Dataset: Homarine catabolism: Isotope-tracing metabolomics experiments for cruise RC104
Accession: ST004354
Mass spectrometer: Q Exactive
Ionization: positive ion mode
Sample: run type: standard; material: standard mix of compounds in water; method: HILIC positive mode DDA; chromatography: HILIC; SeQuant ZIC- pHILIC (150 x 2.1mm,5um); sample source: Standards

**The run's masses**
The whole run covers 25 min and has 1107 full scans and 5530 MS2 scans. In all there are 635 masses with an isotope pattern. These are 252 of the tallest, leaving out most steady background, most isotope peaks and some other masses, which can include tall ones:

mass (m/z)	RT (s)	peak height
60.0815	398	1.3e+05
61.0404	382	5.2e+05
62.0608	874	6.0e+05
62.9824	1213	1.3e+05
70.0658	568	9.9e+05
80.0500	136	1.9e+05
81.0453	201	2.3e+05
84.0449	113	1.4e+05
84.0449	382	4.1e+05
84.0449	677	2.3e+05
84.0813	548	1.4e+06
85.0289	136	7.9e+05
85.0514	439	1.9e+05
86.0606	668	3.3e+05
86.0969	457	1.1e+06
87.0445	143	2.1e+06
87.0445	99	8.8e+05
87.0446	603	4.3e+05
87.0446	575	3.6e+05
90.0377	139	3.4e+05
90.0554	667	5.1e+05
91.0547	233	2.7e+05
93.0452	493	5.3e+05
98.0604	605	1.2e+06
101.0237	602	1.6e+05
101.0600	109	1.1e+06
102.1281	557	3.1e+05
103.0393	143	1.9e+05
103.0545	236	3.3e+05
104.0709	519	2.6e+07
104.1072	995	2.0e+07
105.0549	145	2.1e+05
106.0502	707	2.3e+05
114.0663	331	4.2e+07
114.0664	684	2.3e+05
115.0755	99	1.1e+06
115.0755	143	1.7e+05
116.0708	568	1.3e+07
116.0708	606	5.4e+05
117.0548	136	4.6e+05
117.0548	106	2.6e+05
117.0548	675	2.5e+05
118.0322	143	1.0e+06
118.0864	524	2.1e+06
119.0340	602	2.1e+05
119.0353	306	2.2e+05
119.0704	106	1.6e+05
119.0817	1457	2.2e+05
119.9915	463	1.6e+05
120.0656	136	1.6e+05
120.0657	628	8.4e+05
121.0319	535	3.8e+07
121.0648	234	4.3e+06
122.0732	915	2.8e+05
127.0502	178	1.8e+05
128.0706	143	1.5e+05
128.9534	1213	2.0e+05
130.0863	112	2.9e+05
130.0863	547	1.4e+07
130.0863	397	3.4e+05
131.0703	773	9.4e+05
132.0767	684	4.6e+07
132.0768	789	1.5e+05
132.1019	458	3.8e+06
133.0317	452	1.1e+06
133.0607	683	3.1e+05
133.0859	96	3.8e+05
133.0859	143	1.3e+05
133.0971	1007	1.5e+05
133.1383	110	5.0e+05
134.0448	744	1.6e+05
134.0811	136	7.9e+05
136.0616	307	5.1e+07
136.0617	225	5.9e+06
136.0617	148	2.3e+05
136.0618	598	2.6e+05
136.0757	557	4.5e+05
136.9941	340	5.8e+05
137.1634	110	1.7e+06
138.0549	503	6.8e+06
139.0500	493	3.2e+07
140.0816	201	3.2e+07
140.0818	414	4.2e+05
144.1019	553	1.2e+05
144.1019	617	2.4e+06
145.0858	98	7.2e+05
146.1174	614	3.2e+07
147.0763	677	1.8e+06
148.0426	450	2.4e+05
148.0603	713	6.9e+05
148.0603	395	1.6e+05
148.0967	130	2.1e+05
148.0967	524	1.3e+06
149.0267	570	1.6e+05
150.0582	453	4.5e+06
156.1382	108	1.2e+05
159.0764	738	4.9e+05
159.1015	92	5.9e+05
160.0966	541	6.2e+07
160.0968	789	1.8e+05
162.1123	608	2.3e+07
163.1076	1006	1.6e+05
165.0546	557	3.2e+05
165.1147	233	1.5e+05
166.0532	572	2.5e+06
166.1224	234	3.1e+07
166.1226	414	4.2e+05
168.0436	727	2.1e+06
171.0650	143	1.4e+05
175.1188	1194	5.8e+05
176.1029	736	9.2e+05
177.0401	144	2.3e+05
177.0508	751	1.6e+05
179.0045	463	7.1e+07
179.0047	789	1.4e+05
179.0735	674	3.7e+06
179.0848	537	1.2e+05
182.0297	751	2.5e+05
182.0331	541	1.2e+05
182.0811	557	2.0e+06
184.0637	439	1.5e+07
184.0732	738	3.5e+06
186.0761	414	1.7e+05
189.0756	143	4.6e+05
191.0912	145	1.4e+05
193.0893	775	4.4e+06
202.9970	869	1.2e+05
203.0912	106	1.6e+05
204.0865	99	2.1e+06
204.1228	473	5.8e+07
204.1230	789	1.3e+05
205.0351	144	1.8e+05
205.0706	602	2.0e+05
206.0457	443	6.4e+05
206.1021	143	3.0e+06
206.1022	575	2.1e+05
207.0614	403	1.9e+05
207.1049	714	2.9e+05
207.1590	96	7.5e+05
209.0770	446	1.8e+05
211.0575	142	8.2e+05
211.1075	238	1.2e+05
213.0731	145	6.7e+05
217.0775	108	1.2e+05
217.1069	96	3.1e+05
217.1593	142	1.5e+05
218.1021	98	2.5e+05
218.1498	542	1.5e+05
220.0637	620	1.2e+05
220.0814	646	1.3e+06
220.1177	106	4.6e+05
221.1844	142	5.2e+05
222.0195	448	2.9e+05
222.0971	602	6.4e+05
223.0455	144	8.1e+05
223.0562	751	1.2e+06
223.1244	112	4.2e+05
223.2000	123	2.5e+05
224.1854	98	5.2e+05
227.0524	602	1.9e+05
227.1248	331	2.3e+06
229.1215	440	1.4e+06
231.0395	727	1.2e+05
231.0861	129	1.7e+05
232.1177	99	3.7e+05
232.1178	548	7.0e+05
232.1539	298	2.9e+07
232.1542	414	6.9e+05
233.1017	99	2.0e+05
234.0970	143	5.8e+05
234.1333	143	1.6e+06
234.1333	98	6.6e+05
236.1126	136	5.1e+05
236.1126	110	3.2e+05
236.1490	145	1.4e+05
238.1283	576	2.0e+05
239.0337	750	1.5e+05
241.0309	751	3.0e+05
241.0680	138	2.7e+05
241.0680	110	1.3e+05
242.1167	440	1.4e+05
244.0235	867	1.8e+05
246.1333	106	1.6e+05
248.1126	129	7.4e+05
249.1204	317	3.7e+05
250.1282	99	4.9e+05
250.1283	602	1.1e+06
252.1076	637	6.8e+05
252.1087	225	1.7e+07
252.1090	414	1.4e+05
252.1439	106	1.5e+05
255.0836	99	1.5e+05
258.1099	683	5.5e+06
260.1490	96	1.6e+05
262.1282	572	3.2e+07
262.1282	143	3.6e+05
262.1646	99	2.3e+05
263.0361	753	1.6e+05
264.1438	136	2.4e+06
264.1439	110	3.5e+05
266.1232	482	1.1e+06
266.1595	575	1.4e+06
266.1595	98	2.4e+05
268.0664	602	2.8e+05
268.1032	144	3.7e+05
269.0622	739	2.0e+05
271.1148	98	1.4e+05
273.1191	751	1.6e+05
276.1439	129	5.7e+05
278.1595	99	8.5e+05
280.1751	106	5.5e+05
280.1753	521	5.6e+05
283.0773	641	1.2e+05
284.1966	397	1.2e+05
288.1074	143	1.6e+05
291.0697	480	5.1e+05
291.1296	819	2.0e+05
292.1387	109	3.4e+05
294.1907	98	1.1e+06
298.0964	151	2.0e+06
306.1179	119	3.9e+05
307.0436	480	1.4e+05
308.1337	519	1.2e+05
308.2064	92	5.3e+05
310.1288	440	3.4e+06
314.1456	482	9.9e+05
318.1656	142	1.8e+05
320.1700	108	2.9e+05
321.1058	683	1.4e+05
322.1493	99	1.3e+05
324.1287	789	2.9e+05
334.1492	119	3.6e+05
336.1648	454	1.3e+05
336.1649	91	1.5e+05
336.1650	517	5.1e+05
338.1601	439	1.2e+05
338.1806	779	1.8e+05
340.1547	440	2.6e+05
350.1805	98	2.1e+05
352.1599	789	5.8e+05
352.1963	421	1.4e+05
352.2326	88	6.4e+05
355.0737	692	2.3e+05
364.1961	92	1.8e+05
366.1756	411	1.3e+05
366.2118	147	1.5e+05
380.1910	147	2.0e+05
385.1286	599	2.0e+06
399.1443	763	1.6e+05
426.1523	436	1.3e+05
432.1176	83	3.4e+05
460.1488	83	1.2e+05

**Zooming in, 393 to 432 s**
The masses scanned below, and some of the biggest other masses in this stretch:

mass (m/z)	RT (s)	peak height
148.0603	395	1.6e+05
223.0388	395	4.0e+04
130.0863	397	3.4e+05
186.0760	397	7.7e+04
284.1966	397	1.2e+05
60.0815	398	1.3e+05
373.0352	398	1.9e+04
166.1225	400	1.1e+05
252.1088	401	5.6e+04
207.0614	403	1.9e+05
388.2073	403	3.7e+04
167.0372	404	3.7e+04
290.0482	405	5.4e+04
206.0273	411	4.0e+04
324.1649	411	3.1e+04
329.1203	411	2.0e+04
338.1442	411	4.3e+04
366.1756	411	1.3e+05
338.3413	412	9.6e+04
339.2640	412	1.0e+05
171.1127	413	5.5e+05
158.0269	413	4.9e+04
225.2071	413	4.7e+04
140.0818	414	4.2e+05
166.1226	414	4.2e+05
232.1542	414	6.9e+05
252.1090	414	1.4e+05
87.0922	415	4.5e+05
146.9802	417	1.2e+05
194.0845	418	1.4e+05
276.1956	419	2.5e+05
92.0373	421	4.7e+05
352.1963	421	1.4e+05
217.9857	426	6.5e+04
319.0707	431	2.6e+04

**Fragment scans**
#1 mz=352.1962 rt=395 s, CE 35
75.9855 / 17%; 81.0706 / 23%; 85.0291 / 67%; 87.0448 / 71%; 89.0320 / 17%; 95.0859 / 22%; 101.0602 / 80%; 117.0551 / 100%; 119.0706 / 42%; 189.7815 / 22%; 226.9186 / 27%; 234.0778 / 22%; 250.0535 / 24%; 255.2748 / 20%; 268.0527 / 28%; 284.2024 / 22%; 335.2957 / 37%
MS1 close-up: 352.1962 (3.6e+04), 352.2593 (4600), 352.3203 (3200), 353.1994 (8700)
Fragments: 117.0551 C5H9O3+, 101.0602 C5H9O2+, 87.0448 C4H7O2+, 85.0291 C4H5O2+. Ion formula probably C15H30NO8+.

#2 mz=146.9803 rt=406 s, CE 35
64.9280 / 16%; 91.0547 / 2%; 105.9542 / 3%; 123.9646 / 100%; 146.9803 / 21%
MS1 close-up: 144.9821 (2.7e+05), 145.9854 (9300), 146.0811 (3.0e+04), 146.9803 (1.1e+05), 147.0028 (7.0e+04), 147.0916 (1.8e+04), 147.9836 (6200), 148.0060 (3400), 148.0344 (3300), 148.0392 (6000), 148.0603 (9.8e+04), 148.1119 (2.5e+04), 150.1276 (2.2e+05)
Probably not a sample metabolite as such: magnesium adduct ion, MgC2H4N2O2Cl+.

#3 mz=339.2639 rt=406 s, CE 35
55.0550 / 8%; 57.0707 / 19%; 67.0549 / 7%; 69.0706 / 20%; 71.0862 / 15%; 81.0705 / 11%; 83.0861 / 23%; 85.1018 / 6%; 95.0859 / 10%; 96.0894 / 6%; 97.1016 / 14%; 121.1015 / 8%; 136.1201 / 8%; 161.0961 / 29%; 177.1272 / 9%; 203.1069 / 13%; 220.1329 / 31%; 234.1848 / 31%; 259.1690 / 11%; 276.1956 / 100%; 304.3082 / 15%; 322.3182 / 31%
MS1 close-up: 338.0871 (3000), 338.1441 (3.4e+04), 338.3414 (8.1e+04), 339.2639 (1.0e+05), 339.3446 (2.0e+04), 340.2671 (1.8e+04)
Small ions: 97.1016 C7H13+, 83.0861 C6H11+, 81.0705 C6H9+, 71.0862 C5H11+, 69.0706 C5H9+.

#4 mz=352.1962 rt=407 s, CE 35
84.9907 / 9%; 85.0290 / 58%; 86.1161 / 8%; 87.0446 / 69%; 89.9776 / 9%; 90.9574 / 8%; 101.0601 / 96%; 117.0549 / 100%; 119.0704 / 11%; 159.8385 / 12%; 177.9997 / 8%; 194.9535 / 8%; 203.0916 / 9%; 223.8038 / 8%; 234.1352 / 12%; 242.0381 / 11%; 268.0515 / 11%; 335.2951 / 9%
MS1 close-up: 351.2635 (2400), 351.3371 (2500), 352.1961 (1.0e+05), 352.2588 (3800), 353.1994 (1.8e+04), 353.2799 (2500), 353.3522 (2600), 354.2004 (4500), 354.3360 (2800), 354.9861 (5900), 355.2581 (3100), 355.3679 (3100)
Fragments: 234.1352 C10H20NO5+, 119.0704 C5H11O3+, 117.0549 C5H9O3+, 101.0601 C5H9O2+, 87.0446 C4H7O2+, 85.0290 C4H5O2+. Ion formula C15H30NO8+; adduct and structure open.

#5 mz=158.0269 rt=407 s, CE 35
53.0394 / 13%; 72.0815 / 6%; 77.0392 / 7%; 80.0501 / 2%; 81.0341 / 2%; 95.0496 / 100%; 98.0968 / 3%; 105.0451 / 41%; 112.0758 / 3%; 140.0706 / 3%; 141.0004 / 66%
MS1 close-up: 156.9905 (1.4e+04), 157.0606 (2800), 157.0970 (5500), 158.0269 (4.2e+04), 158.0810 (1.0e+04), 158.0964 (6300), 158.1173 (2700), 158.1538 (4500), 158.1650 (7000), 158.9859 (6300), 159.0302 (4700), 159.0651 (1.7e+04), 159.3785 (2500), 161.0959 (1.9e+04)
The precursor loses H3N (ammonia) to 141.0004. Diagnostic: 77.0392 phenyl. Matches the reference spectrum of Benzenesulfonamide. Formula C6H7NO2S, ion [M+H]+, structure N=S(=O)(O)c1ccccc1.

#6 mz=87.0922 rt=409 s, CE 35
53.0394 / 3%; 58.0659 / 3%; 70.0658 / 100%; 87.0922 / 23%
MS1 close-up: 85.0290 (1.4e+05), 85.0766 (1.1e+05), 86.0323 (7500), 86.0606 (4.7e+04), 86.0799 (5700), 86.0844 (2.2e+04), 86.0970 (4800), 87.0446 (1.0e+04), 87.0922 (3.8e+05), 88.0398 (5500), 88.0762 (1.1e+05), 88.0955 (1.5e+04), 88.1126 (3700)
Ion C4H11N2+, likely [M+H]+ of C4H10N2; structure open.
Possible structures for C4H10N2 [M+H]+ (probability):
- 2-methylprop-1-ene-1,1-diamine, CC(C)=C(N)N 0.11
- 1-imino-2-methylpropan-2-amine, CC(C)(N)C=N 0.04
- but-3-ene-1,1-diamine, C=CCC(N)N 0.04
- 2-(methylideneamino)propan-2-amine, C=NC(C)(C)N 0.04
- pyrrolidin-3-amine, NC1CCNC1 0.03
- none of these 0.74

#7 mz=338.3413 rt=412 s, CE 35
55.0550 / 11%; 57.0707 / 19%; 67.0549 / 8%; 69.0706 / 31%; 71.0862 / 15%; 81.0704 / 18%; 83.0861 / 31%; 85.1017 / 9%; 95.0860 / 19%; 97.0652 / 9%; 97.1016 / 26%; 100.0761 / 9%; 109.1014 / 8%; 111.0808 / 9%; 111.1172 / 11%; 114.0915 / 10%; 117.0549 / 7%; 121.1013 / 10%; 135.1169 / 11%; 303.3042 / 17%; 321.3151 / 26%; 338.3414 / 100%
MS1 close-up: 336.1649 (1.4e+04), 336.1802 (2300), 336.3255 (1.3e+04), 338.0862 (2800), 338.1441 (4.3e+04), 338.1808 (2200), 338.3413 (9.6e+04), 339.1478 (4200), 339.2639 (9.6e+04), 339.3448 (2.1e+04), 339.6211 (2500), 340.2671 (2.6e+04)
Fragment formulas: 97.1016 C7H13+, 83.0861 C6H11+, 69.0706 C5H9+. Probably FA 22:1 amide, C22H43NO, as [M+H]+.

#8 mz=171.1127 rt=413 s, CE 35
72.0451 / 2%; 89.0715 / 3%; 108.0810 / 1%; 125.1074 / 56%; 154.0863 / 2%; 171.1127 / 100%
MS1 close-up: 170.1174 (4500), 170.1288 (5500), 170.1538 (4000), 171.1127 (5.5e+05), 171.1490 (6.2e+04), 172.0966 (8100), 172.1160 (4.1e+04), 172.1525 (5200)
Assigned ions: 154.0863 C8H12NO2+, 125.1074 C7H13N2+, 89.0715 C3H9N2O+. Ion C8H15N2O2+, likely [M+H]+ of C8H14N2O2; structure open. Class: Carboxylic acids and derivatives.

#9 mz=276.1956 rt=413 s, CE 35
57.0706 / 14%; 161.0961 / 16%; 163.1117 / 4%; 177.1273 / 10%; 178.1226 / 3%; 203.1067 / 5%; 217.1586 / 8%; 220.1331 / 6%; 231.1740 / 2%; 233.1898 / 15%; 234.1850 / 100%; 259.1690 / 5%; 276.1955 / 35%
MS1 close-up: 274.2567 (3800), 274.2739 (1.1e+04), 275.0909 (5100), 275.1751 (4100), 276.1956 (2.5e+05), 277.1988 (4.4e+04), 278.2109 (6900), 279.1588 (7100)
Assigned ions: 234.1850 C15H24NO+, 233.1898 C16H25O+, 217.1586 C15H21O+, 177.1273 C12H17O+, 161.0961 C11H13O+, 57.0706 C4H9+. Ion formula C17H26NO2+; adduct and structure open.
Possible structures for C17H25NO2 [M+H]+ (probability):
- CC(C)(C)c1cc(C2CC(=O)N2)cc(C(C)(C)C)c1O (in silico) 0.10
- 3-(3,5-ditert-butyl-2-hydroxyphenyl)prop-2-enamide, CC(C)(C)c1cc(C=CC(N)=O)c(O)c(C(C)(C)C)c1 0.03
- none of these 0.87

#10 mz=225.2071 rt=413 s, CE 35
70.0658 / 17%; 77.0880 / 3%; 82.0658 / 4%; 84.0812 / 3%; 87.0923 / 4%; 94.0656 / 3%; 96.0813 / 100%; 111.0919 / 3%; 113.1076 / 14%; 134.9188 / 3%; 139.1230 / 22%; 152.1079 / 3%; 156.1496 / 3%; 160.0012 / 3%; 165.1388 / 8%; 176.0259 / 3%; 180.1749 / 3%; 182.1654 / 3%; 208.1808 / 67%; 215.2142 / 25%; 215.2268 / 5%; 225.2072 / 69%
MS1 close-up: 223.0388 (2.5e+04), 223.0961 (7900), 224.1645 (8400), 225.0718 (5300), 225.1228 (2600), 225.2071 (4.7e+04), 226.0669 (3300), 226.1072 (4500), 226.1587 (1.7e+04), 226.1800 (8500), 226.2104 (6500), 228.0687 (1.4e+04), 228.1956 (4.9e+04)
Peaks explained: 208.1808 C12H22N3+, 139.1230 C8H15N2+, 96.0813 C6H10N+. Ion C12H25N4+, likely [M+H]+ of C12H24N4; structure open.
Possible structures for C12H24N4 [M+H]+ (probability):
- CC1CC2NC(C)NC3NC(C)CC(N1)C23 0.14
- 5,12-dimethyl-1,4,8,11-tetrazacyclotetradeca-4,11-diene, CC1=NCCNCCC(C)=NCCNCC1 0.10
- CC1CC2NC(C)CC3NC(C)CC(N1)N32 0.04
- none of these 0.72

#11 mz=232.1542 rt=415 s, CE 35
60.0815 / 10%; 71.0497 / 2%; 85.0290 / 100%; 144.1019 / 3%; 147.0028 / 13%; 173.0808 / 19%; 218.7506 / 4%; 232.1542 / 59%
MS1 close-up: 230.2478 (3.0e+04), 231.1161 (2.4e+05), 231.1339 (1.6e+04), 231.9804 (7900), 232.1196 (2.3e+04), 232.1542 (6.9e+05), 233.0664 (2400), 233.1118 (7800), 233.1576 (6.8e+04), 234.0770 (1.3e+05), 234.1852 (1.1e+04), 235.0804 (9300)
Losses: C3H9N (trimethylamine) to 173.0808. Marker ions: 85.0290 acylcarnitine marker, 60.0815 protonated trimethylamine. CAR 4:0, C11H22NO4, [M]+ (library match). (acylcarnitine)

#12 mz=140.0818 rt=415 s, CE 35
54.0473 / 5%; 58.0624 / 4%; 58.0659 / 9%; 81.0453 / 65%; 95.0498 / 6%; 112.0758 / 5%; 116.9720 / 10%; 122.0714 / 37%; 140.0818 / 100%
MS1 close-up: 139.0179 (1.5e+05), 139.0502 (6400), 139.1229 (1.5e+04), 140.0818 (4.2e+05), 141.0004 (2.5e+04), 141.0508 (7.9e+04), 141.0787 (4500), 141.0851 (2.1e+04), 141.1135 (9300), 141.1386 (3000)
Fragment formulas: 122.0714 C6H8N3+, 81.0453 C4H5N2+, 58.0659 C3H8N+. [M+H]+ of C6H9N3O, probably 4-Amino-5-hydroxymethyl-2-methylpyrimidine, Cc1ncc(CO)c(=N)[nH]1. Class: Diazines.
Possible structures for C6H9N3O [M+H]+ (probability):
- 4-Amino-5-hydroxymethyl-2-methylpyrimidine, Cc1ncc(CO)c(=N)[nH]1 0.78
- none of these 0.22

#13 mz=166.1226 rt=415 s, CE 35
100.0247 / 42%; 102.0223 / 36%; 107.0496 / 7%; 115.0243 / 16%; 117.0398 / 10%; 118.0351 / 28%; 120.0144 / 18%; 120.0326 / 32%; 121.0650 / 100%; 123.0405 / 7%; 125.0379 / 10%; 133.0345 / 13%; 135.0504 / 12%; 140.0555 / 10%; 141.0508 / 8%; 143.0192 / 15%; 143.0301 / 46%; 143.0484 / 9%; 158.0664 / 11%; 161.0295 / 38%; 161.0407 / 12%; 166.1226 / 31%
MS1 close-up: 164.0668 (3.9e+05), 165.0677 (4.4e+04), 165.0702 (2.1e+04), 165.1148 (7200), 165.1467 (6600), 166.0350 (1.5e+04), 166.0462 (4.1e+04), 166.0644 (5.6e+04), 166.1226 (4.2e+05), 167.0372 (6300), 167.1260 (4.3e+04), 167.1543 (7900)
Assigned ions: 121.0650 C8H9O+, 107.0496 C7H7O+. Ion formula probably C10H16NO+. Much of the strong signal is not assigned to this ion.

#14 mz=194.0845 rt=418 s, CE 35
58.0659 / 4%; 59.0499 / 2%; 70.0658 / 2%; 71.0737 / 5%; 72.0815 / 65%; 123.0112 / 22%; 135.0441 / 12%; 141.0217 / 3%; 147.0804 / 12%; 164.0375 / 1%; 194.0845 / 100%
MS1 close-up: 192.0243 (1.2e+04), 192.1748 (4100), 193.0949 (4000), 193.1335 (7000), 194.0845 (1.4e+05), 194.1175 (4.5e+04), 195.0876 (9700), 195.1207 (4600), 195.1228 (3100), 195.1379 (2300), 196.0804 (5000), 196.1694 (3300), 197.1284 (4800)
Fragment formulas: 123.0112 C3H7O3S+, 72.0815 C4H10N+, 58.0659 C3H8N+. Ion formula probably C7H16NO3S+.

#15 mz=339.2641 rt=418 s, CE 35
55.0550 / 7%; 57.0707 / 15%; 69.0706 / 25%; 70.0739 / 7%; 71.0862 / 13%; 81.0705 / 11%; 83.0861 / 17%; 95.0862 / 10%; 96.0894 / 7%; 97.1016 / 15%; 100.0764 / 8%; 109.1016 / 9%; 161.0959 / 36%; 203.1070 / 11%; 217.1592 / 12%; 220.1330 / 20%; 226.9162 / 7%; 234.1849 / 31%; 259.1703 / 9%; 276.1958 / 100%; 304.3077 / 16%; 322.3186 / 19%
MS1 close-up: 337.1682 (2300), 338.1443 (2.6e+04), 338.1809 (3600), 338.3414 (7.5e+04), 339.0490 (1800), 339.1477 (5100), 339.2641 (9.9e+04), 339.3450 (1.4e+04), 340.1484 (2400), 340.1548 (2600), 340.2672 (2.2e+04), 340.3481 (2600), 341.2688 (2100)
Small ions: 97.1016 C7H13+, 95.0862 C7H11+, 83.0861 C6H11+, 81.0705 C6H9+, 71.0862 C5H11+.

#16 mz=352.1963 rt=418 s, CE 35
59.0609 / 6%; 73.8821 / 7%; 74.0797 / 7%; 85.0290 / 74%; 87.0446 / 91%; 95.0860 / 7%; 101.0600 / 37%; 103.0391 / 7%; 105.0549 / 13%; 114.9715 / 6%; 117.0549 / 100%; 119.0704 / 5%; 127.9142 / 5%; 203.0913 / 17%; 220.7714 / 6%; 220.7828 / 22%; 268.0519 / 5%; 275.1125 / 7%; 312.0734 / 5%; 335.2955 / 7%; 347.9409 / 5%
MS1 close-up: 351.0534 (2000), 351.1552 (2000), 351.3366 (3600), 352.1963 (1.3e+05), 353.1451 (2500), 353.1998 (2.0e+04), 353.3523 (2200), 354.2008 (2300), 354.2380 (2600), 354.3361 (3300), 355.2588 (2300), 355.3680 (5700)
Fragments: 203.0913 C9H15O5+, 117.0549 C5H9O3+, 105.0549 C4H9O3+, 101.0600 C5H9O2+, 87.0446 C4H7O2+, 85.0290 C4H5O2+. Ion formula C15H30NO8+; adduct and structure open.

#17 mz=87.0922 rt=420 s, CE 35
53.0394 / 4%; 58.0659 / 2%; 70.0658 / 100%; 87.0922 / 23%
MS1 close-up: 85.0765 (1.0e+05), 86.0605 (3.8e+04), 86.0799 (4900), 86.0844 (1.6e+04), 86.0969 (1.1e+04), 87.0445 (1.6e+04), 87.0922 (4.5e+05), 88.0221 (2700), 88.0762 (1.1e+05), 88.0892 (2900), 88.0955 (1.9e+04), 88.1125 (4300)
Ion C4H11N2+, likely [M+H]+ of C4H10N2; structure open.
Possible structures for C4H10N2 [M+H]+ (probability):
- 2-methylprop-1-ene-1,1-diamine, CC(C)=C(N)N 0.11
- 1-imino-2-methylpropan-2-amine, CC(C)(N)C=N 0.04
- but-3-ene-1,1-diamine, C=CCC(N)N 0.04
- 2-(methylideneamino)propan-2-amine, C=NC(C)(C)N 0.04
- pyrrolidin-3-amine, NC1CCNC1 0.03
- none of these 0.74

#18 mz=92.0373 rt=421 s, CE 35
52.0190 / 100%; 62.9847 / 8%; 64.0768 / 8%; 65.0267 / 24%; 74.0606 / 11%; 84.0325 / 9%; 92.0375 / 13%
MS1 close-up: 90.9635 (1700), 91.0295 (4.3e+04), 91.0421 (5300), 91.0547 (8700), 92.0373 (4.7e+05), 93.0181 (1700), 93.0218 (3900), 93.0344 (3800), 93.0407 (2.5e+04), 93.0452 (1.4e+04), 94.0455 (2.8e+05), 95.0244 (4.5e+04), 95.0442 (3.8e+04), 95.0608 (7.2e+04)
Losses from the precursor: HCN to 65.0267.

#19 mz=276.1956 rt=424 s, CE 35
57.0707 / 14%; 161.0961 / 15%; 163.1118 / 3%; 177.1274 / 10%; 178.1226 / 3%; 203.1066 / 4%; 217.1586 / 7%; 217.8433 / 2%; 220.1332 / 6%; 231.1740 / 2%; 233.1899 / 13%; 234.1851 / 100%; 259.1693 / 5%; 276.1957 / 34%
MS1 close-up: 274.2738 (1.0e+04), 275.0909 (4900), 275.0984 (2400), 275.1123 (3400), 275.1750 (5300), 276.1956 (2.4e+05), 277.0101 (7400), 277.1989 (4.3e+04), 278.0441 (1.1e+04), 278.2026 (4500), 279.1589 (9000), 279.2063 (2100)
Fragments: 234.1851 C15H24NO+, 161.0961 C11H13O+. Ion formula C17H26NO2+; adduct and structure open.
Possible structures for C17H25NO2 [M+H]+ (probability):
- CC(C)(C)c1cc(C2CC(=O)N2)cc(C(C)(C)C)c1O (in silico) 0.10
- 3-(3,5-ditert-butyl-2-hydroxyphenyl)prop-2-enamide, CC(C)(C)c1cc(C=CC(N)=O)c(O)c(C(C)(C)C)c1 0.03
- none of these 0.87

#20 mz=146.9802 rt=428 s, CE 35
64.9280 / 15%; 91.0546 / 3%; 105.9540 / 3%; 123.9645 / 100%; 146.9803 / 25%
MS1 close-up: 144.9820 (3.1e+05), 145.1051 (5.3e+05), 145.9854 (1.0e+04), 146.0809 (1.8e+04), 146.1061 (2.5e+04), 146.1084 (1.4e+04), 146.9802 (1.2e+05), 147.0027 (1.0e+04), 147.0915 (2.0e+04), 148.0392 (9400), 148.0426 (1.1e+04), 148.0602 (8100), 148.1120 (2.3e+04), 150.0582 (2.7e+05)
Probably not a sample metabolite as such: magnesium adduct ion, MgC2H4N2O2Cl+.

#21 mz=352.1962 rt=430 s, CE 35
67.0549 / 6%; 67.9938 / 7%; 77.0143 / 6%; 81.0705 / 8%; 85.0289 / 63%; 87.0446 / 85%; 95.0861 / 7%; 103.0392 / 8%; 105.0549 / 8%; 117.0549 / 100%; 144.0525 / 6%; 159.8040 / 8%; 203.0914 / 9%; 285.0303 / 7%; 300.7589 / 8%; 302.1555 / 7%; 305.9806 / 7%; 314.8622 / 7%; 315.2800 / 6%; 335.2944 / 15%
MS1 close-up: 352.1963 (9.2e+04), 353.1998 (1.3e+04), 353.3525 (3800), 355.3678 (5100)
Fragments: 117.0549 C5H9O3+, 87.0446 C4H7O2+, 85.0289 C4H5O2+. Ion formula C15H30NO8+; adduct and structure open.

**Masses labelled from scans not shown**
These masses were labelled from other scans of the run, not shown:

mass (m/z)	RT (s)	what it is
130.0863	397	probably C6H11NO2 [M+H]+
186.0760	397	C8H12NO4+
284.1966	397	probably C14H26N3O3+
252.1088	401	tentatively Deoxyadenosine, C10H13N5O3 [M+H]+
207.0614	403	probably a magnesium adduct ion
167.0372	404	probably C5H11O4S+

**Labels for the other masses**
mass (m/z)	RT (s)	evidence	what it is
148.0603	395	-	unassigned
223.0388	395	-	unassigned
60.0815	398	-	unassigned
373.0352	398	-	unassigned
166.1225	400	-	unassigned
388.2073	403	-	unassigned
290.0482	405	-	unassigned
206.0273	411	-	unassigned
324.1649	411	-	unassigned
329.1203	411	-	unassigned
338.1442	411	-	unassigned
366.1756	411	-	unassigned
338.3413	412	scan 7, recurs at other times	likely FA 22:1 amide, C22H43NO [M+H]+, usually a lab contaminant (perhaps background, or a peak's tail)
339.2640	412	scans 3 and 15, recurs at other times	unassigned (perhaps background, or a peak's tail)
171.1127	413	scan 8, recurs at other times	probably C8H14N2O2 [M+H]+ (perhaps background, or a peak's tail)
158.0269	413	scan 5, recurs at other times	putatively Benzenesulfonamide, C6H7NO2S [M+H]+ (perhaps background, or a peak's tail)
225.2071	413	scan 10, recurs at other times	probably C12H24N4 [M+H]+ (perhaps background, or a peak's tail)
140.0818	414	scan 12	likely 4-Amino-5-hydroxymethyl-2-methylpyrimidine, C6H9N3O [M+H]+
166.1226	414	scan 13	tentatively C10H16NO+ (the spectrum may be mixed)
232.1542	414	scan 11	putatively CAR 4:0, C11H22NO4 [M]+
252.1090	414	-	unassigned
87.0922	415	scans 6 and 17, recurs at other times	probably C4H10N2 [M+H]+ (perhaps background, or a peak's tail)
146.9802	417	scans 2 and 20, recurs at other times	probably a magnesium adduct ion (perhaps background, or a peak's tail)
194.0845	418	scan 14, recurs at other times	tentatively C7H16NO3S+ (perhaps background, or a peak's tail)
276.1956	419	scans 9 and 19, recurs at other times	C17H26NO2+ (perhaps background, or a peak's tail)
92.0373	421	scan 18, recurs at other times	unassigned (perhaps background, or a peak's tail)
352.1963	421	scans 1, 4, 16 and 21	tentatively C15H30NO8+
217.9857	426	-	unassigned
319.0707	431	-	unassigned